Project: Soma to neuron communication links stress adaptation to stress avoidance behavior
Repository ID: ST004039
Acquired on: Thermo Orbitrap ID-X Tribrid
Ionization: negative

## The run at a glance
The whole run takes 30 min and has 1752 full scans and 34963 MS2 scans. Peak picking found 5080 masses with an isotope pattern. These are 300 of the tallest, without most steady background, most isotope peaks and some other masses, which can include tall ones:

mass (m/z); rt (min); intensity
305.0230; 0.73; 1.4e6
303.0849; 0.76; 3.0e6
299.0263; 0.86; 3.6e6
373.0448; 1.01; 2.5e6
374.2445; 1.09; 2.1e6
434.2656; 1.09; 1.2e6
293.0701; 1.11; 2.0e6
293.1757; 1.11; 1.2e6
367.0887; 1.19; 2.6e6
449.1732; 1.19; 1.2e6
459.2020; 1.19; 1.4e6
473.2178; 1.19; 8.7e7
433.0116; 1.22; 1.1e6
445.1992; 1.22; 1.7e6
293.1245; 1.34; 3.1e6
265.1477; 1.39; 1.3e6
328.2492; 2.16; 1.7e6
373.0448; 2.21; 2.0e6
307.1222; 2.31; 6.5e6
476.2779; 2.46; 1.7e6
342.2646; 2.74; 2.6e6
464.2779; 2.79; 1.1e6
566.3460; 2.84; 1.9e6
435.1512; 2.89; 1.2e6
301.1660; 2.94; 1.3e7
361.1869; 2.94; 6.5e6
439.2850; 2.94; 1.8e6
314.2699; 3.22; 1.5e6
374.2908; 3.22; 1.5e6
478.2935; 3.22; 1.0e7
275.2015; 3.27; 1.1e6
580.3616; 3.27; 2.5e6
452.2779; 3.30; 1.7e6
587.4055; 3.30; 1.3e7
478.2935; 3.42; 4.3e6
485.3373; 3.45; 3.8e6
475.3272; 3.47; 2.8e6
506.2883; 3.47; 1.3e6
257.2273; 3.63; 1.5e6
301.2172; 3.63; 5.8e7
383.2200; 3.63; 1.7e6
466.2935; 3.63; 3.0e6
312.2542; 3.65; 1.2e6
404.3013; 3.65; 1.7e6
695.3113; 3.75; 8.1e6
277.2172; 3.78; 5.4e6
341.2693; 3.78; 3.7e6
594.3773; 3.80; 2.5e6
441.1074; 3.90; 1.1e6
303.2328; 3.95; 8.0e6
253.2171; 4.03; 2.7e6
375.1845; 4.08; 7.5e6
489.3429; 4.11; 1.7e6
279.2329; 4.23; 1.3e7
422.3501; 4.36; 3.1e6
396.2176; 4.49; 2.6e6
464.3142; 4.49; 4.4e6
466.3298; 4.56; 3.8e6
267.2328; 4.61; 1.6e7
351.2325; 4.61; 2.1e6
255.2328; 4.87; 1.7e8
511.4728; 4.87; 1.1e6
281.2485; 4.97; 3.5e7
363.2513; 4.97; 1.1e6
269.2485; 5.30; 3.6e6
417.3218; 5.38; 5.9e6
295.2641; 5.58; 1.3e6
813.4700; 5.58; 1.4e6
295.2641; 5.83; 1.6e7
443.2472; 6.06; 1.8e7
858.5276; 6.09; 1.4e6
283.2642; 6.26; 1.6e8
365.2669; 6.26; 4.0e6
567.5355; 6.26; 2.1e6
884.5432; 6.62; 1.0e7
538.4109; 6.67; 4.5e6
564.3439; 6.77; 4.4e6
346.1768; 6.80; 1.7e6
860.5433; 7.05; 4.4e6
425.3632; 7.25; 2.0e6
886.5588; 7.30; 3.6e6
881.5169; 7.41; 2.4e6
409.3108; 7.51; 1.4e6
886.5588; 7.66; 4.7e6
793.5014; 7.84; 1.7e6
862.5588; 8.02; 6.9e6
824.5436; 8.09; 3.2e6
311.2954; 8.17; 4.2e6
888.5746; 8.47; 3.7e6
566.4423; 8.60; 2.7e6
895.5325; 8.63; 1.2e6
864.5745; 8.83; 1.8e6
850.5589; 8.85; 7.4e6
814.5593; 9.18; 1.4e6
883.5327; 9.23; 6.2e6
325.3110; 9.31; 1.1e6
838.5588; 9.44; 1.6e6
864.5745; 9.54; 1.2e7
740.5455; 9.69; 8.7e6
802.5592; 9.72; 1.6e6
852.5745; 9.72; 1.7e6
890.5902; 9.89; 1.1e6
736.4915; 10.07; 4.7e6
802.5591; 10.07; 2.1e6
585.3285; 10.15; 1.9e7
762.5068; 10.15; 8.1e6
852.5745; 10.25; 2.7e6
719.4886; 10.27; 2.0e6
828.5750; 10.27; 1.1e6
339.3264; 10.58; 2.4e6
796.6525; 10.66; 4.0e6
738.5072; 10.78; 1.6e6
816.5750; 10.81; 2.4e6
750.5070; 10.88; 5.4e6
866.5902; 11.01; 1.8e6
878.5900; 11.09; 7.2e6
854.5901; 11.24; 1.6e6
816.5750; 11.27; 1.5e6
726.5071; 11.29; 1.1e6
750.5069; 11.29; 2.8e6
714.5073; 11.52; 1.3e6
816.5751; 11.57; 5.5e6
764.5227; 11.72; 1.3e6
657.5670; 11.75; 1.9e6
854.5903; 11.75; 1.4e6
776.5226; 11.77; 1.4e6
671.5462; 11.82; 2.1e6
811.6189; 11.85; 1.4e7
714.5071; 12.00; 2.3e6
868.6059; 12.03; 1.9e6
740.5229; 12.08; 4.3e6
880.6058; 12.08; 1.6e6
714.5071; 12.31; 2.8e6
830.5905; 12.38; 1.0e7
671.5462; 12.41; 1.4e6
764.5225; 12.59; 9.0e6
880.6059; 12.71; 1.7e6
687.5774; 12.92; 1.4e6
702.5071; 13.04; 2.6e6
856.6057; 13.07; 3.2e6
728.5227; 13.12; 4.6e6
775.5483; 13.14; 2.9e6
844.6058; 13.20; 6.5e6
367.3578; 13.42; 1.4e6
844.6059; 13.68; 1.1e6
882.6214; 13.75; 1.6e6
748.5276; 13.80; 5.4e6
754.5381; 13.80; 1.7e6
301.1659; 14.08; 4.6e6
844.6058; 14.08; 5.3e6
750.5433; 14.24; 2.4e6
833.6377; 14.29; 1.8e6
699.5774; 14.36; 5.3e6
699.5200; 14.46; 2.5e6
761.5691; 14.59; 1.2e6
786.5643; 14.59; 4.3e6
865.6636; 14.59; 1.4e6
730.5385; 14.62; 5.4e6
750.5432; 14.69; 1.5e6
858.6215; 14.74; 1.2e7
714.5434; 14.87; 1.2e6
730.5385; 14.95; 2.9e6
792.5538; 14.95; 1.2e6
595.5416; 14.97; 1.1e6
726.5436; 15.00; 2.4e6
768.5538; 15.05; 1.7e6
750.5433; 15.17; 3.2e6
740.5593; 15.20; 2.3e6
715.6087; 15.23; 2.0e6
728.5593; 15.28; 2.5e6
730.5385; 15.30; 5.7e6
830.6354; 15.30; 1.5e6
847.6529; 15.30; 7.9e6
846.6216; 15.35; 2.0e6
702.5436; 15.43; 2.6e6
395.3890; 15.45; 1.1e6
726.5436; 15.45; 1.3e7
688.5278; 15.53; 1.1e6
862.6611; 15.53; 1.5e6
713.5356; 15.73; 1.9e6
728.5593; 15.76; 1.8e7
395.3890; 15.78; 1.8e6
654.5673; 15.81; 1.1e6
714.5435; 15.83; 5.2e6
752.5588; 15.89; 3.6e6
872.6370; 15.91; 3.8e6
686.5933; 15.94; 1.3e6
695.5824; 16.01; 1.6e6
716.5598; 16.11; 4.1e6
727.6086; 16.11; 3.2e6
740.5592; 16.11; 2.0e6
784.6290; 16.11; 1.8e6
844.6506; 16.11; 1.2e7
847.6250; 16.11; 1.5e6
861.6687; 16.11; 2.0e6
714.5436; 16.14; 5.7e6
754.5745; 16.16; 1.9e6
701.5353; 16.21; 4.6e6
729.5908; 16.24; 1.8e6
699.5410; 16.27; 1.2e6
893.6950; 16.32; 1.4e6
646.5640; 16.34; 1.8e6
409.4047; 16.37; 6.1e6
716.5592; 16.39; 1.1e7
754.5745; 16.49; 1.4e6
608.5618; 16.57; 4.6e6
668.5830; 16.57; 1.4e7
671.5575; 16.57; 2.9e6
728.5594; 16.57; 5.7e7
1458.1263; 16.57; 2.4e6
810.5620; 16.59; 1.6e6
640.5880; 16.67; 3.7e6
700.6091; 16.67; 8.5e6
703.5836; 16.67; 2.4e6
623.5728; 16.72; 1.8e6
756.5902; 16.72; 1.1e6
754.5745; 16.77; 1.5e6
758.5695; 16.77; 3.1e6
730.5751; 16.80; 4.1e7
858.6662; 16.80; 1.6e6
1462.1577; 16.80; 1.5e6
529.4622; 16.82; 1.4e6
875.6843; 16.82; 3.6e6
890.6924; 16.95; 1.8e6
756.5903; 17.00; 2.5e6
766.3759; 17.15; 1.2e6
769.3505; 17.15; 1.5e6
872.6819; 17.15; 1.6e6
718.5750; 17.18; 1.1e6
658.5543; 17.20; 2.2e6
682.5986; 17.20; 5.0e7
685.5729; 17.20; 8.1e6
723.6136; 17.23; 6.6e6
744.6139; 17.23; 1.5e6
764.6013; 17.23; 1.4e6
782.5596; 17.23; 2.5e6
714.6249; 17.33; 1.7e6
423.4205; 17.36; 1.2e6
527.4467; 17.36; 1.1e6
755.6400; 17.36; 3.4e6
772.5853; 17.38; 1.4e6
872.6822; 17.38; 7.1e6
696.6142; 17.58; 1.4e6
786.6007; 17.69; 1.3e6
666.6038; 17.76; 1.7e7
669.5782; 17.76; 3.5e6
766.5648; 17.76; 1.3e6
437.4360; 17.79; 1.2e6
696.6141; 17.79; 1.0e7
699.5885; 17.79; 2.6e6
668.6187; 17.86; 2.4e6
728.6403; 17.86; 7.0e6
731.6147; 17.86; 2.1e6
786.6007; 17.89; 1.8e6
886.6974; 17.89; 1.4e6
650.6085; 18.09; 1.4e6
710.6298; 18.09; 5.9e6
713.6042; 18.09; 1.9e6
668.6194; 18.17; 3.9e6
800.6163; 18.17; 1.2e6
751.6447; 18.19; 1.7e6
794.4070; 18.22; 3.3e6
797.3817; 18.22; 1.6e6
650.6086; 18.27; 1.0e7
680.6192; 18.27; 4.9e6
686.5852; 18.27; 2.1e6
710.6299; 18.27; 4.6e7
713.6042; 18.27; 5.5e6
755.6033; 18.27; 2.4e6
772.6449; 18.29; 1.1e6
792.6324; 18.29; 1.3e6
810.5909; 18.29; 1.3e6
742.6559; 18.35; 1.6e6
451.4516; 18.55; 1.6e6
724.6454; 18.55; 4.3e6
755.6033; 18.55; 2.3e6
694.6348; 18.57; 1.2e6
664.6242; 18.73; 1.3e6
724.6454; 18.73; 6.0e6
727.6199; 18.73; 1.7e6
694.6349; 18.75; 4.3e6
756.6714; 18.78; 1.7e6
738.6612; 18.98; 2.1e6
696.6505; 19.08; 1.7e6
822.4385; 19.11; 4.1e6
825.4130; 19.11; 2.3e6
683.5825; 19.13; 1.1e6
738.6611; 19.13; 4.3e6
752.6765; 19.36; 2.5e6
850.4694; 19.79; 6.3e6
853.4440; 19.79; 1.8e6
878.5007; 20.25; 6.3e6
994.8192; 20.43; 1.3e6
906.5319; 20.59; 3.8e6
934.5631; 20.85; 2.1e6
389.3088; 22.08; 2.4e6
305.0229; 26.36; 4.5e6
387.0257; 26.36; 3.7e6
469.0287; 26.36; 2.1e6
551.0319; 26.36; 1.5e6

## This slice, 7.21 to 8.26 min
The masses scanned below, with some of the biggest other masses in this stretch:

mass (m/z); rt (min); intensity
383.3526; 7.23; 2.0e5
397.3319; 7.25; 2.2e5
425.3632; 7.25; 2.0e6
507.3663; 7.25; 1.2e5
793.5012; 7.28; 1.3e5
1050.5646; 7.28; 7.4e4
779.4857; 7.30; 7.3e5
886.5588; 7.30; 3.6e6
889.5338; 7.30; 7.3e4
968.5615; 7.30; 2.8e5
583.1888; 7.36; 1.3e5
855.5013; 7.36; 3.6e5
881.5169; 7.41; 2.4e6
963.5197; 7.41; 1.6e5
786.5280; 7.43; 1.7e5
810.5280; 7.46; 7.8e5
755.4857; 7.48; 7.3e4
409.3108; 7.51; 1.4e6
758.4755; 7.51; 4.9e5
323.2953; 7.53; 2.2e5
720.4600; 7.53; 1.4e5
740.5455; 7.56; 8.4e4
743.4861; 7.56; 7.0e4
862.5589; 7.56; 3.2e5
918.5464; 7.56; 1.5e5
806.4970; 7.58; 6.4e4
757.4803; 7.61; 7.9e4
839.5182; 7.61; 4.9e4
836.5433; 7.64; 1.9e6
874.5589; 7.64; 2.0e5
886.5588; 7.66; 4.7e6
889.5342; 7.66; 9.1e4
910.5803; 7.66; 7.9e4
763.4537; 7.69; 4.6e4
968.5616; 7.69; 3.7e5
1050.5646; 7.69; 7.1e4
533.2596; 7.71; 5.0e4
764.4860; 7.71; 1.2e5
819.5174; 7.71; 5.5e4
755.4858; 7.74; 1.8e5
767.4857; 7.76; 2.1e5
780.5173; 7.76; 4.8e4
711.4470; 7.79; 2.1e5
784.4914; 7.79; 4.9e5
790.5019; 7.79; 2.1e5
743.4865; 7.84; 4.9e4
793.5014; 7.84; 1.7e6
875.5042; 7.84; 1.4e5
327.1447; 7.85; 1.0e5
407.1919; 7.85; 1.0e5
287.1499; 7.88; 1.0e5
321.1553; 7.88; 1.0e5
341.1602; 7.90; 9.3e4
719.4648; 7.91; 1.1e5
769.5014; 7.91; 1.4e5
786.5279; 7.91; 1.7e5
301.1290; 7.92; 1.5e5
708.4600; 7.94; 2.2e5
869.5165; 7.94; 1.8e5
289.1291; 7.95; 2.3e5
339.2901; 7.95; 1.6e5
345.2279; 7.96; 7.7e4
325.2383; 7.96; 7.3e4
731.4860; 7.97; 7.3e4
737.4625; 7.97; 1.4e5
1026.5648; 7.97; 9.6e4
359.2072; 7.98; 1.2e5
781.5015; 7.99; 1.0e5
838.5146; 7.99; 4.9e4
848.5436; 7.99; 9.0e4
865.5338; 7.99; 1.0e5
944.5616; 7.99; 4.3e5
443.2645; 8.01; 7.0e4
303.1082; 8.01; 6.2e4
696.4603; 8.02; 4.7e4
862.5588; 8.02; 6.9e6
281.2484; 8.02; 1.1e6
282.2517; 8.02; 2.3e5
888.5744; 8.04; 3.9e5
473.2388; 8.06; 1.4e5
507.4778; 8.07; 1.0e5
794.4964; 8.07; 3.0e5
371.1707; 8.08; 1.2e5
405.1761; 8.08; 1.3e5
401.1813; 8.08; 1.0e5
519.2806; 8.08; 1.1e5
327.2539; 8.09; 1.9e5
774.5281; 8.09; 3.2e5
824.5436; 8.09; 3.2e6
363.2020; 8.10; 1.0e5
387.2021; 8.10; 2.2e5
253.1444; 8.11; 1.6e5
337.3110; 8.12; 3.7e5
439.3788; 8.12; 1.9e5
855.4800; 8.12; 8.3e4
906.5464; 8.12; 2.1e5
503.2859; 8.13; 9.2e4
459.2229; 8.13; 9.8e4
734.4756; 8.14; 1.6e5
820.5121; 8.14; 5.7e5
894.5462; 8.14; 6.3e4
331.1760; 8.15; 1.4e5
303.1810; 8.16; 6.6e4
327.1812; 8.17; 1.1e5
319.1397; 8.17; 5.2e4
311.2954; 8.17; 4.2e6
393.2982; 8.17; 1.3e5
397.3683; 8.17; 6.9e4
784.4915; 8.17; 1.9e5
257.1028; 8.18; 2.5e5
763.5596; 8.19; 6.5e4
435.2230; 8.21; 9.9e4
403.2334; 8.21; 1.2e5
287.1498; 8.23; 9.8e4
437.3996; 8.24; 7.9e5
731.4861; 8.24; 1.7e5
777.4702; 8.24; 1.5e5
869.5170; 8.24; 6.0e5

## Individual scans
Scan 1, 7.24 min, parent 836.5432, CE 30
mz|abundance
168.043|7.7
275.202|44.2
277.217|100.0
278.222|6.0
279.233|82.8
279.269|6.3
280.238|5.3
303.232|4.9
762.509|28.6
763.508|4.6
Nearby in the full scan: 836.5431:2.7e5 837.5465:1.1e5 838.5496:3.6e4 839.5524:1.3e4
phosphatidylcholine; PC 36:6; C44H76NO8P; [M+CH3COO]-.
Assigned peaks: 762.509 C43H73NO8P- (loss of C3H6O2); 279.269 C19H35O-; 279.233 C18H31O2-; 277.217 C18H29O2-; 275.202 C18H27O2-; 168.043 C4H11NO4P-

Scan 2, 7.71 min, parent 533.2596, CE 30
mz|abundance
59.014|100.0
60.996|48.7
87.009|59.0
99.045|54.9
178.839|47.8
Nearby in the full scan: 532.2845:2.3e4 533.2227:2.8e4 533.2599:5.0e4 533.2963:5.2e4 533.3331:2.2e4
Best ion formula, uncertain: C25H41O12-. This ion alone may not settle the call. Estimated probability 0.73. The spectrum may be mixed.
Assigned peaks: 99.045 C5H7O2-; 87.009 C3H3O3-; 59.014 C2H3O2-

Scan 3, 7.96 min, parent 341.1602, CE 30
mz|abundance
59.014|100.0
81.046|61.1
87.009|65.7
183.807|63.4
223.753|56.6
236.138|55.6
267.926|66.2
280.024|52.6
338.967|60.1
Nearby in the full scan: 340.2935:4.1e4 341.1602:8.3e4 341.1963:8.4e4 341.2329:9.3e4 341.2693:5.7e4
Best ion formula, uncertain: C17H25O7-. The spectrum may be mixed.

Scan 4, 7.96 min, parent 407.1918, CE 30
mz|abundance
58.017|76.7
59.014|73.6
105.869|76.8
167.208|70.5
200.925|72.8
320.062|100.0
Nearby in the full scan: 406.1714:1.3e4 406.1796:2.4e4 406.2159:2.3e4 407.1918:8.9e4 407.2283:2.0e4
Best ion formula, uncertain: C18H31O10-. This scan alone may not settle the call. Much of the strong signal is not assigned to this ion.

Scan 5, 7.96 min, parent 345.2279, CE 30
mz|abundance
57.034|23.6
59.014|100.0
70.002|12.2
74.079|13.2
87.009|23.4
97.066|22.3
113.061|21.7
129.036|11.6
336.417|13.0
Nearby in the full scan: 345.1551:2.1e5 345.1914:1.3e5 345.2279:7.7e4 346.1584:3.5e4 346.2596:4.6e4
Best ion formula, uncertain: C18H33O6-. Estimated probability 0.85. The spectrum may be mixed.
Assigned peaks: 113.061 C6H9O2-; 97.066 C6H9O-; 87.009 C3H3O3-; 59.014 C2H3O2-; 57.034 C3H5O-

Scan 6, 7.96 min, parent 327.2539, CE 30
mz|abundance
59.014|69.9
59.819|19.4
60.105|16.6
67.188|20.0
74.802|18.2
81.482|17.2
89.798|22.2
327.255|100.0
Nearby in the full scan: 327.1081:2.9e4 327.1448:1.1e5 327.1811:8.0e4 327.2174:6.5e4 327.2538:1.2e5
Composition C19H35O4-; not identified further. This scan alone may not settle the call. The spectrum may be mixed.

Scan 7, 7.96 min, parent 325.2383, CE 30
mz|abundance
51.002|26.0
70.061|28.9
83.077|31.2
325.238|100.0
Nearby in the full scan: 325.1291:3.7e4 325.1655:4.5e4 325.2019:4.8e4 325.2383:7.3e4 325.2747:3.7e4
Best ion formula, uncertain: C19H33O4-. This scan alone may not settle the call. The spectrum may be mixed.

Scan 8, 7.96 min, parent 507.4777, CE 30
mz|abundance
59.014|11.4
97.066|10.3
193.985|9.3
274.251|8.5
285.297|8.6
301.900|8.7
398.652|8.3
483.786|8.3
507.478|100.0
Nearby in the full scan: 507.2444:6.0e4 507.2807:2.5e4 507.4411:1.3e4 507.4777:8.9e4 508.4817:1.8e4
Best ion formula, uncertain: C33H63O3-. This scan alone may not settle the call. The spectrum may be mixed.

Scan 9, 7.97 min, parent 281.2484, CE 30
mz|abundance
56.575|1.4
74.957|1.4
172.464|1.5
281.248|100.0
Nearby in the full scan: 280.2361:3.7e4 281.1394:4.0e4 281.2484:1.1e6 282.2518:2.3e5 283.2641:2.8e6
Best ion formula, uncertain: C18H33O2-. This scan alone may not settle the call.

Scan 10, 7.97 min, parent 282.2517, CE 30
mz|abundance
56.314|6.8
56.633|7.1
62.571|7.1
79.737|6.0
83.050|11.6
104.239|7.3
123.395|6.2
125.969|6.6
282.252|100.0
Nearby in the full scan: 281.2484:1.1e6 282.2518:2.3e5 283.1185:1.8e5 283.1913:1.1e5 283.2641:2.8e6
Best ion formula, uncertain: C18H33O2-. What was isolated is the M+1 isotope of that ion.

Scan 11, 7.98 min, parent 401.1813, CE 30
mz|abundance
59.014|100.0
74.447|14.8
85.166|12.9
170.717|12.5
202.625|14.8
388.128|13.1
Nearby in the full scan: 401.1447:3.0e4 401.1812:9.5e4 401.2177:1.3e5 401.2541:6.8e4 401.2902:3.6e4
Composition C19H29O9-; not identified further. This scan alone may not settle the call. Estimated probability 0.96. The spectrum may be mixed.
Assigned peaks: 59.014 C2H3O2-

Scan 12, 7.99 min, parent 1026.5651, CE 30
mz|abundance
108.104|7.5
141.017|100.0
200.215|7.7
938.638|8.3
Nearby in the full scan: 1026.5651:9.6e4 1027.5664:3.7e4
Best ion formula, uncertain: C54H84F3NO12P-. This ion alone may not settle the call. Estimated probability 0.85.
Assigned peaks: 141.017 C4H4F3O2-

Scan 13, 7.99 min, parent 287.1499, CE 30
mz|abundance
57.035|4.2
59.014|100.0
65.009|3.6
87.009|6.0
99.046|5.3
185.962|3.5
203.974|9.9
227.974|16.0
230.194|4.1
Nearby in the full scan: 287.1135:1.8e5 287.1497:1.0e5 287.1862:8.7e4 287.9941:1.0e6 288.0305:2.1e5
Best ion formula, uncertain: C14H23O6-. Estimated probability 0.57. The spectrum may be mixed.
Assigned peaks: 99.046 C5H7O2-; 87.009 C3H3O3-; 59.014 C2H3O2-; 57.035 C3H5O-

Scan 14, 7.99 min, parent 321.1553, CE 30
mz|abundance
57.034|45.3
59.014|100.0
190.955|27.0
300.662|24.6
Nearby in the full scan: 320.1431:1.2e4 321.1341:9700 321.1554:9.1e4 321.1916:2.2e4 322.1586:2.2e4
Composition C14H25O8-; not identified further. Estimated probability 0.92.
Assigned peaks: 59.014 C2H3O2-; 57.034 C3H5O-

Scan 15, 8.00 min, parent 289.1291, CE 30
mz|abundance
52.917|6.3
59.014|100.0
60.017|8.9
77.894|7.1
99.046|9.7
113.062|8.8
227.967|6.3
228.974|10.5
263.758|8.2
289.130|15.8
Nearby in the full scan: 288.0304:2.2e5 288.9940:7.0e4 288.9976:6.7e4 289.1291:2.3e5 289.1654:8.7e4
Composition C13H21O7-; not identified further. This scan alone may not settle the call. Estimated probability 0.91. The spectrum may be mixed.
Assigned peaks: 289.130 C13H21O7- (precursor); 113.062 C6H9O2-; 99.046 C5H7O2-; 59.014 C2H3O2-

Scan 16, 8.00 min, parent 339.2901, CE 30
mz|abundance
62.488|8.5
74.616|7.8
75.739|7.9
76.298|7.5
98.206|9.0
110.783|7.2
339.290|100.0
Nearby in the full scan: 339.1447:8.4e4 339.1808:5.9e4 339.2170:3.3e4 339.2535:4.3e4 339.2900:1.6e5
Best ion formula, uncertain: C21H39O3-. This scan alone may not settle the call. The spectrum may be mixed.

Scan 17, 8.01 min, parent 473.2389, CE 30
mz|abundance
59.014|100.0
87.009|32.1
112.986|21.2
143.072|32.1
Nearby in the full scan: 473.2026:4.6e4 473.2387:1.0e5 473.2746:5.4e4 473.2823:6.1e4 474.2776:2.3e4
Best ion formula, uncertain: C23H37O10-. This ion alone may not settle the call. Estimated probability 0.77. The spectrum may be mixed.
Assigned peaks: 143.072 C7H11O3-; 87.009 C3H3O3-; 59.014 C2H3O2-

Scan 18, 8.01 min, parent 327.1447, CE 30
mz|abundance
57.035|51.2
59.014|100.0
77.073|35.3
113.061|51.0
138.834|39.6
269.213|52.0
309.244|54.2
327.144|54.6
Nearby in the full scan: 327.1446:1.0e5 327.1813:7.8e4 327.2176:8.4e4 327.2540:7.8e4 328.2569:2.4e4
Best ion formula, uncertain: C16H23O7-. Estimated probability 0.78. The spectrum may be mixed.
Assigned peaks: 327.144 C16H23O7- (precursor); 113.061 C6H9O2-; 59.014 C2H3O2-; 57.035 C3H5O-

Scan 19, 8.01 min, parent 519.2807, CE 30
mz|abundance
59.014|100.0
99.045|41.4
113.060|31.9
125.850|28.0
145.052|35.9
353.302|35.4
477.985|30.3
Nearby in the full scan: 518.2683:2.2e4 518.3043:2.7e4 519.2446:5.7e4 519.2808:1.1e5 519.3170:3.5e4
Best ion formula, uncertain: C25H43O11-. This ion alone may not settle the call. Estimated probability 0.58.
Assigned peaks: 145.052 C6H9O4-; 113.060 C6H9O2-; 99.045 C5H7O2-; 59.014 C2H3O2-

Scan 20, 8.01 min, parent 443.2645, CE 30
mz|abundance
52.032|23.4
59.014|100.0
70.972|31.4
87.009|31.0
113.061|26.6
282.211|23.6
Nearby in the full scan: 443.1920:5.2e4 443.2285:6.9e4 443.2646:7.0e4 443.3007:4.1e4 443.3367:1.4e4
Best ion formula, uncertain: C23H39O8-. Estimated probability 0.67. The spectrum may be mixed.
Assigned peaks: 113.061 C6H9O2-; 87.009 C3H3O3-; 59.014 C2H3O2-

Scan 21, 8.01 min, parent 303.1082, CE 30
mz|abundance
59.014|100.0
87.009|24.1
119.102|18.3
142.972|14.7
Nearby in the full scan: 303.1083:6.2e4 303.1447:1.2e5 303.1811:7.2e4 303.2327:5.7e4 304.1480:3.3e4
Best ion formula, uncertain: C13H19O8-. Estimated probability 0.87. The spectrum may be mixed.
Assigned peaks: 87.009 C3H3O3-; 59.014 C2H3O2-

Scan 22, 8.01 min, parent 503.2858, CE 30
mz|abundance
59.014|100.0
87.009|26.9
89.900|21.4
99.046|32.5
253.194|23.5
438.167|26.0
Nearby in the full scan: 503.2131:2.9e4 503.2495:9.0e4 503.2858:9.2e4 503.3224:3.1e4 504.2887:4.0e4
Best ion formula, uncertain: C25H43O10-. This ion alone may not settle the call. Estimated probability 0.86. The spectrum may be mixed.
Assigned peaks: 99.046 C5H7O2-; 87.009 C3H3O3-; 59.014 C2H3O2-

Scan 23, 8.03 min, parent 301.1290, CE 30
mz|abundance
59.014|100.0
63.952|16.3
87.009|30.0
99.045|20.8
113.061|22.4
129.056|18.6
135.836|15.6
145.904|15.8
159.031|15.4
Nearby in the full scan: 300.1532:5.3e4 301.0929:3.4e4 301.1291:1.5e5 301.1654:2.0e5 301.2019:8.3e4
Best ion formula, uncertain: C14H21O7-. Estimated probability 0.87. The spectrum may be mixed.
Assigned peaks: 129.056 C6H9O3-; 113.061 C6H9O2-; 99.045 C5H7O2-; 87.009 C3H3O3-; 59.014 C2H3O2-

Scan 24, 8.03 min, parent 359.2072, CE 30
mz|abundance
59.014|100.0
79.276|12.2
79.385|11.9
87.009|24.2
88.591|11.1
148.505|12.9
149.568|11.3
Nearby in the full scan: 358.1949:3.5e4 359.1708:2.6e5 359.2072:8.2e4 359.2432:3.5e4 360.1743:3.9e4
Composition C18H31O7-; not identified further. Estimated probability 0.98. The spectrum may be mixed.
Assigned peaks: 87.009 C3H3O3-; 59.014 C2H3O2-

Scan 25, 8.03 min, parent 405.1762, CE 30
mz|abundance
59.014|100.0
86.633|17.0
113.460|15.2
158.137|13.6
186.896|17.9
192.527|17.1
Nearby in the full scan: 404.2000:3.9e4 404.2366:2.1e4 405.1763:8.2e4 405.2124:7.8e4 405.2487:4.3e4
Best ion formula, uncertain: C18H29O10-. Estimated probability 0.87. The spectrum may be mixed.
Assigned peaks: 59.014 C2H3O2-

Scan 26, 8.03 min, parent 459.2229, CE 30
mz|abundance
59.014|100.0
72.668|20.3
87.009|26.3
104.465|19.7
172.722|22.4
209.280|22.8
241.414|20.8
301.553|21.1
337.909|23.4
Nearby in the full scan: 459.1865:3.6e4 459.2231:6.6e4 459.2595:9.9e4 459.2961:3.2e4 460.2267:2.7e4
Best ion formula, uncertain: C22H35O10-. This scan alone may not settle the call. Much of the strong signal is not assigned to this ion. The spectrum may be mixed.

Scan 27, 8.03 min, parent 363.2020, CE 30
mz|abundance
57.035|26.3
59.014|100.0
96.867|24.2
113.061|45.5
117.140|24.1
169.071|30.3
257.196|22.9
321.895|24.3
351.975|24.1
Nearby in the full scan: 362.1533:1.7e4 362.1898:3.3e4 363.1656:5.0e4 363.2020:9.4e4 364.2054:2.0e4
Best ion formula, uncertain: C17H31O8-. Estimated probability 0.65.
Assigned peaks: 169.071 C5H13O6-; 113.061 C6H9O2-; 59.014 C2H3O2-; 57.035 C3H5O-

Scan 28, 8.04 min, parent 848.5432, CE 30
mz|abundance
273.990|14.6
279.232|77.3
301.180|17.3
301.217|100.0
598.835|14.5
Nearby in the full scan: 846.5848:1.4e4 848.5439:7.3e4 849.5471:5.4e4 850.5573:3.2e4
Probably PC 38:7, C46H78NO8P, as [M+HCOO]-. Estimated probability 0.72.
Assigned peaks: 301.217 C20H29O2-; 279.232 C18H31O2-

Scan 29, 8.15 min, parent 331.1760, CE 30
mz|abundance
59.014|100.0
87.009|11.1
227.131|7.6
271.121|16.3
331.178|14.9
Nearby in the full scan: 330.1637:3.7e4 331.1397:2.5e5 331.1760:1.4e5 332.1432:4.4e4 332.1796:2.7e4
Best ion formula, uncertain: C16H27O7-. Estimated probability 0.53. The spectrum may be mixed.
Assigned peaks: 331.178 C16H27O7- (precursor); 87.009 C3H3O3-; 59.014 C2H3O2-

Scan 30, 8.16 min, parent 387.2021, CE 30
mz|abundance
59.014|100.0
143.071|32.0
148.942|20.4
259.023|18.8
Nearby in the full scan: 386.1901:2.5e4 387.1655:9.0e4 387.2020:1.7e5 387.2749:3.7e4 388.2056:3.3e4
Best ion formula, uncertain: C19H31O8-. Estimated probability 0.85. The spectrum may be mixed.
Assigned peaks: 143.071 C7H11O3-; 59.014 C2H3O2-

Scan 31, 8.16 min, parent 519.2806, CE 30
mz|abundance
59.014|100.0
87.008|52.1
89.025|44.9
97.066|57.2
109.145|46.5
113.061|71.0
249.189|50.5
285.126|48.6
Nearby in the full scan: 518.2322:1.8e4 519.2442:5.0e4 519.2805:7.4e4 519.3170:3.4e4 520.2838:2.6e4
Best ion formula, uncertain: C25H43O11-. This ion alone may not settle the call. Estimated probability 0.67. The spectrum may be mixed.
Assigned peaks: 113.061 C6H9O2-; 97.066 C6H9O-; 89.025 C3H5O3-; 87.008 C3H3O3-; 59.014 C2H3O2-

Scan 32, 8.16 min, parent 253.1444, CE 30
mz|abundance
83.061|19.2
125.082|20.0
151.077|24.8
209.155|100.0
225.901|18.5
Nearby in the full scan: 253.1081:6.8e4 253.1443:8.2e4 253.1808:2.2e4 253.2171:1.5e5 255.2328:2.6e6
Likely formula C14H22O4 ([M-H]-, ion C14H21O4-). Estimated probability 0.80. The spectrum may be mixed.
Structure candidates for C14H22O4 [M-H]-, most likely first: C=C1C(=O)OC(CCCCCCCC)C1C(=O)O (0.26); none of these (0.74)
Assigned peaks: 209.155 C13H21O2- (loss of CO2); 151.077 C9H11O2-

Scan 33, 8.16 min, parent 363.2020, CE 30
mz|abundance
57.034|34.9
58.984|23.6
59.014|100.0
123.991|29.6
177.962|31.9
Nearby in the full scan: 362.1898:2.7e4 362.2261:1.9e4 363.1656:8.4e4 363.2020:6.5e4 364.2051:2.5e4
Best ion formula, uncertain: C17H31O8-. Estimated probability 0.84. The spectrum may be mixed.
Assigned peaks: 59.014 C2H3O2-; 57.034 C3H5O-

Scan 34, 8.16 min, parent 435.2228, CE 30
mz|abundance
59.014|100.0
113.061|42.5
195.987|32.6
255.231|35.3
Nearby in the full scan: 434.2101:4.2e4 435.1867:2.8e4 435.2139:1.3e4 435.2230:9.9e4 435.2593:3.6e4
Best ion formula, uncertain: C20H35O10-. Estimated probability 0.72.
Assigned peaks: 113.061 C6H9O2-; 59.014 C2H3O2-

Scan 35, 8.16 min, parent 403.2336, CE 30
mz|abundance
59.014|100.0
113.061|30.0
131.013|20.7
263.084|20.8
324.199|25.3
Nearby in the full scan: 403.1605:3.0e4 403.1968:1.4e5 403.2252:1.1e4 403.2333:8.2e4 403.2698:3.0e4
Composition C20H35O8-; not identified further. This scan alone may not settle the call. Estimated probability 0.96. The spectrum may be mixed.
Assigned peaks: 113.061 C6H9O2-; 59.014 C2H3O2-

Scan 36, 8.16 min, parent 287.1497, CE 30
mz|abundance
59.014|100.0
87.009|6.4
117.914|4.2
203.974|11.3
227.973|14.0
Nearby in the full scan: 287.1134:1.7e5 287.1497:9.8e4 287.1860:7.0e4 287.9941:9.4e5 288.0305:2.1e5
Best ion formula, uncertain: C14H23O6-. Estimated probability 0.57. The spectrum may be mixed.
Assigned peaks: 87.009 C3H3O3-; 59.014 C2H3O2-

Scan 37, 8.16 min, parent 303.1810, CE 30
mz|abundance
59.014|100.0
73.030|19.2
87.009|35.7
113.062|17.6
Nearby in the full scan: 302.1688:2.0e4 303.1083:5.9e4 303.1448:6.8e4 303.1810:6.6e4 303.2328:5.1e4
Best ion formula, uncertain: C15H27O6-. Estimated probability 0.71. The spectrum may be mixed.
Assigned peaks: 113.062 C6H9O2-; 87.009 C3H3O3-; 73.030 C3H5O2-; 59.014 C2H3O2-

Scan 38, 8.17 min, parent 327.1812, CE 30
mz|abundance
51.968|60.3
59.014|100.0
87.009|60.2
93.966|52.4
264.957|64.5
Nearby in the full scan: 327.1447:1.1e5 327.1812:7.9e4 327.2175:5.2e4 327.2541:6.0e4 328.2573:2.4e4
Composition C17H27O6-; not identified further. This scan alone may not settle the call. The spectrum may be mixed.

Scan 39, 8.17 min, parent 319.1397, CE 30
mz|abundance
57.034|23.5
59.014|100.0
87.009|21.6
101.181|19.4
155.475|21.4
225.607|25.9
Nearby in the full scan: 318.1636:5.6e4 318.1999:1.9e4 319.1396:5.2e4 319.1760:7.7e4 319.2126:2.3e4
Composition C14H23O8-; not identified further. This ion alone may not settle the call. Estimated probability 0.96. The spectrum may be mixed.
Assigned peaks: 87.009 C3H3O3-; 59.014 C2H3O2-; 57.034 C3H5O-

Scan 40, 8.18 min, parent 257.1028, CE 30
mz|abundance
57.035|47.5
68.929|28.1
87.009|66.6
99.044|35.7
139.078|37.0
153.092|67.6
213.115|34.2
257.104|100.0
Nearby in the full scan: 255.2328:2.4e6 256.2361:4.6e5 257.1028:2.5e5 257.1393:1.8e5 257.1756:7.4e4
Best ion formula, uncertain: C12H17O6-. Estimated probability 0.68. The spectrum may be mixed.
Assigned peaks: 257.104 C12H17O6- (precursor); 153.092 C9H13O2-; 99.044 C5H7O2-; 87.009 C3H3O3-; 57.035 C3H5O-

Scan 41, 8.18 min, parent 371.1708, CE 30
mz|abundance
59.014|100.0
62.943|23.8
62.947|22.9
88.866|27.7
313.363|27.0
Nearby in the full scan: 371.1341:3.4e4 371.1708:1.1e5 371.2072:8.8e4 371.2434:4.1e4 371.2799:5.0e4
Composition C18H27O8-; not identified further. This scan alone may not settle the call. Much of the strong signal is not assigned to this ion. The spectrum may be mixed.

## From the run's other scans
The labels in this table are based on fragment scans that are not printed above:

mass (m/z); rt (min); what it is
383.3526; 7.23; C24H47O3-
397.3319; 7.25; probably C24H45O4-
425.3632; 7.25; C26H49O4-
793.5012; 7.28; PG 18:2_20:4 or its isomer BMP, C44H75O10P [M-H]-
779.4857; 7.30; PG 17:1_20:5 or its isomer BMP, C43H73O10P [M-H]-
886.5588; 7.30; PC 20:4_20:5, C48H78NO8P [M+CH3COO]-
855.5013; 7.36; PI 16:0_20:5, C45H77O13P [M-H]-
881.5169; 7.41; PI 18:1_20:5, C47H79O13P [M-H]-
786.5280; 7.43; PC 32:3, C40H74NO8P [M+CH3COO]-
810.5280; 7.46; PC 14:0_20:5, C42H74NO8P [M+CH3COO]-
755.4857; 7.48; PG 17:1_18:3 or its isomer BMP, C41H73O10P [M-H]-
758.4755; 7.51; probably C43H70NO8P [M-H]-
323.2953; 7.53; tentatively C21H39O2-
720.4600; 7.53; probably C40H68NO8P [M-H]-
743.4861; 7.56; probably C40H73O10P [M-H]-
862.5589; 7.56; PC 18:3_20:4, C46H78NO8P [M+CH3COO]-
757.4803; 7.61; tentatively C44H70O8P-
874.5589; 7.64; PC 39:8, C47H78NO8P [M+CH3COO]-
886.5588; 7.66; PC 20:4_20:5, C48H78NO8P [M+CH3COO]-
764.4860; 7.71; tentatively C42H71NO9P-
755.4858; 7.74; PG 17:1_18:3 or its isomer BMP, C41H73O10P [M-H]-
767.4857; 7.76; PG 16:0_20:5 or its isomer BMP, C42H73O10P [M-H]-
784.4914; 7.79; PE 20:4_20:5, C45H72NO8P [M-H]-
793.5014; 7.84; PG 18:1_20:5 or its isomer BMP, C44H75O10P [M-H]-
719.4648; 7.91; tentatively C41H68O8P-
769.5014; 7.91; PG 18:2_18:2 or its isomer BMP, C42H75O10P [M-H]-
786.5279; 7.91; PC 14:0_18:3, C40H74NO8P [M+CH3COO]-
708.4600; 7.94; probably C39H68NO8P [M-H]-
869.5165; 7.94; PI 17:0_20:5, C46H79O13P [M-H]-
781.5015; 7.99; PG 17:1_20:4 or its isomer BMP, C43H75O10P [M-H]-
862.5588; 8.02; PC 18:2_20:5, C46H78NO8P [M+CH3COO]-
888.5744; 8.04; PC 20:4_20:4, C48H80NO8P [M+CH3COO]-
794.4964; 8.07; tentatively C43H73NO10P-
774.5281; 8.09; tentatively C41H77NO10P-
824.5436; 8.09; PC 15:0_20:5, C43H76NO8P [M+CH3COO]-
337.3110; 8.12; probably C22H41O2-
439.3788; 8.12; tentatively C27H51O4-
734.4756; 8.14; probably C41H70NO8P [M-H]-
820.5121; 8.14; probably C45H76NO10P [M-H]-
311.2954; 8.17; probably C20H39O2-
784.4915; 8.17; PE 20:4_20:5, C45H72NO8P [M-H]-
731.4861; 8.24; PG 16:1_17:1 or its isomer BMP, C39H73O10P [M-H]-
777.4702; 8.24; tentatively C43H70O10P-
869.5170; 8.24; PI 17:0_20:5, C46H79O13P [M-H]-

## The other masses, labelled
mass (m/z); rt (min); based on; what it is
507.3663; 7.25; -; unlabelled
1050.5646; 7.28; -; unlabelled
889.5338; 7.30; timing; probably [M+NO3]- of the molecule that gives 886.5588 (PC 20:4_20:5)
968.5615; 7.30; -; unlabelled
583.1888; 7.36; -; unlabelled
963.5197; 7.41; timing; probably [M-H+CH3COONa]- of the molecule that gives 881.5169 (PI 18:1_20:5)
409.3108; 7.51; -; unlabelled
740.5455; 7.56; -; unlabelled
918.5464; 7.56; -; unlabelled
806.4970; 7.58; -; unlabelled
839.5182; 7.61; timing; probably [M+NO3]- of the molecule that gives 836.5433 (PC 36:6)
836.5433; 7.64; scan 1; PC 36:6, C44H76NO8P [M+CH3COO]-
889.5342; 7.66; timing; probably [M+NO3]- of the molecule that gives 886.5588 (PC 20:4_20:5)
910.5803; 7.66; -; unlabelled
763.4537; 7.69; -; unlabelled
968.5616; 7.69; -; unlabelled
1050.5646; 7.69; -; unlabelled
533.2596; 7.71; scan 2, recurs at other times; tentatively C25H41O12- (the spectrum may be mixed) (perhaps background, or a peak's tail)
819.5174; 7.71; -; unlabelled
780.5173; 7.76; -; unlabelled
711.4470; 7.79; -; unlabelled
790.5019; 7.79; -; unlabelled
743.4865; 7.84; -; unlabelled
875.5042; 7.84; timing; probably [M-H+CH3COONa]- of the molecule that gives 793.5014 (PG 18:1_20:5 or its isomer BMP)
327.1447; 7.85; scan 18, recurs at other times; tentatively C16H23O7- (the spectrum may be mixed) (perhaps background, or a peak's tail)
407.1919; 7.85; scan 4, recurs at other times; tentatively C18H31O10- (the spectrum may be mixed) (perhaps background, or a peak's tail)
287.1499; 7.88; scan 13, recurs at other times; tentatively C14H23O6- (the spectrum may be mixed) (perhaps background, or a peak's tail)
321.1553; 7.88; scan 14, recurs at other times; C14H25O8- (perhaps background, or a peak's tail)
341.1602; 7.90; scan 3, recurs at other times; tentatively C17H25O7- (the spectrum may be mixed) (perhaps background, or a peak's tail)
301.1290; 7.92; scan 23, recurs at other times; tentatively C14H21O7- (the spectrum may be mixed) (perhaps background, or a peak's tail)
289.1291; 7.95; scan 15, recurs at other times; probably C13H21O7- (the spectrum may be mixed) (perhaps background, or a peak's tail)
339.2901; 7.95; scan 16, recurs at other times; tentatively C21H39O3- (the spectrum may be mixed) (perhaps background, or a peak's tail)
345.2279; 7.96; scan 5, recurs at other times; tentatively C18H33O6- (the spectrum may be mixed) (perhaps background, or a peak's tail)
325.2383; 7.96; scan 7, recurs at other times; tentatively C19H33O4- (the spectrum may be mixed) (perhaps background, or a peak's tail)
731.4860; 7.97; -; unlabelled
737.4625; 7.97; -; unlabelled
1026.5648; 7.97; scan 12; tentatively C54H84F3NO12P-
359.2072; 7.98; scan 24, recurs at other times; C18H31O7- (the spectrum may be mixed) (perhaps background, or a peak's tail)
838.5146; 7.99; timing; probably [M+Cl]- of the molecule that gives 848.5436 (likely PC 38:7)
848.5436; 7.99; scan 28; likely PC 38:7, C46H78NO8P [M+HCOO]-
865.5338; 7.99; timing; probably [M+NO3]- of the molecule that gives 848.5436 (likely PC 38:7)
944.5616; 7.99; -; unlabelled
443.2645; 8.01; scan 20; tentatively C23H39O8- (the spectrum may be mixed)
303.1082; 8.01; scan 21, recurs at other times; tentatively C13H19O8- (the spectrum may be mixed) (perhaps background, or a peak's tail)
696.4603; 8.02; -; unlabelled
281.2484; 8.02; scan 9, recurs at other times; tentatively C18H33O2- (perhaps background, or a peak's tail)
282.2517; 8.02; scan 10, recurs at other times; perhaps an isotope peak of C18H33O2- (perhaps background, or a peak's tail)
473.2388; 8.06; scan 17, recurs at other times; tentatively C23H37O10- (the spectrum may be mixed) (perhaps background, or a peak's tail)
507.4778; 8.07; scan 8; tentatively C33H63O3- (the spectrum may be mixed)
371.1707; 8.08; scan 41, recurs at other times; probably C18H27O8- (the spectrum may be mixed) (perhaps background, or a peak's tail)
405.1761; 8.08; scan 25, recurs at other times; tentatively C18H29O10- (the spectrum may be mixed) (perhaps background, or a peak's tail)
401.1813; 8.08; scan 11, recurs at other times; probably C19H29O9- (the spectrum may be mixed) (perhaps background, or a peak's tail)
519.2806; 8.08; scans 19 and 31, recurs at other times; tentatively C25H43O11- (perhaps background, or a peak's tail)
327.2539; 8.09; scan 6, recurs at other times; probably C19H35O4- (the spectrum may be mixed) (perhaps background, or a peak's tail)
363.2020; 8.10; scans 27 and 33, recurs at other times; tentatively C17H31O8- (perhaps background, or a peak's tail)
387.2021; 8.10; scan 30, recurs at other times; tentatively C19H31O8- (the spectrum may be mixed) (perhaps background, or a peak's tail)
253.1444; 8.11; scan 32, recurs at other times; probably C14H22O4 [M-H]- (the spectrum may be mixed) (perhaps background, or a peak's tail)
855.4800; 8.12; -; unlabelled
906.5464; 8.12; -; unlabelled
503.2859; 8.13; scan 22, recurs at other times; tentatively C25H43O10- (the spectrum may be mixed) (perhaps background, or a peak's tail)
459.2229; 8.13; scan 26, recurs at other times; tentatively C22H35O10- (the spectrum may be mixed) (perhaps background, or a peak's tail)
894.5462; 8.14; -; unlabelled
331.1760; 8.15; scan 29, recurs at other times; tentatively C16H27O7- (the spectrum may be mixed) (perhaps background, or a peak's tail)
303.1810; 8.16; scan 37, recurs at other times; tentatively C15H27O6- (the spectrum may be mixed) (perhaps background, or a peak's tail)
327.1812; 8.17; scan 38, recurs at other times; probably C17H27O6- (the spectrum may be mixed) (perhaps background, or a peak's tail)
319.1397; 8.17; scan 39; probably C14H23O8- (the spectrum may be mixed)
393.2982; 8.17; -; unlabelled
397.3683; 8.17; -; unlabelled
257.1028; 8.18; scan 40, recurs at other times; tentatively C12H17O6- (the spectrum may be mixed) (perhaps background, or a peak's tail)
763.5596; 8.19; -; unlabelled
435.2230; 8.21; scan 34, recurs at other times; tentatively C20H35O10- (perhaps background, or a peak's tail)
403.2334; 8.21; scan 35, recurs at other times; probably C20H35O8- (the spectrum may be mixed) (perhaps background, or a peak's tail)
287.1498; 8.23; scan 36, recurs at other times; tentatively C14H23O6- (the spectrum may be mixed) (perhaps background, or a peak's tail)
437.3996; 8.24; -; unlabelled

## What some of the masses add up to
- At 7.30 min, 2 masses probably come from one molecule, PC 20:4_20:5 (C48H78NO8P): 886.5588 [M+CH3COO]- and 889.5338 [M+NO3]-.
- At 7.41 min, 2 masses probably come from one molecule, PI 18:1_20:5 (C47H79O13P): 881.5169 [M-H]- and 963.5197 [M-H+CH3COONa]-.
- At 7.64 min, 2 masses probably come from one molecule, PC 36:6 (C44H76NO8P): 836.5433 [M+CH3COO]- and 839.5182 [M+NO3]-.
- At 7.66 min, 2 masses probably come from one molecule, PC 20:4_20:5 (C48H78NO8P): 886.5588 [M+CH3COO]- and 889.5342 [M+NO3]-.
- At 7.84 min, 2 masses probably come from one molecule, PG 18:1_20:5 or its isomer BMP (C44H75O10P): 793.5014 [M-H]- and 875.5042 [M-H+CH3COONa]-.
- At 7.99 min, 3 masses probably come from one molecule, likely PC 38:7 (C46H78NO8P): 848.5436 [M+HCOO]-, 838.5146 [M+Cl]- and 865.5338 [M+NO3]-.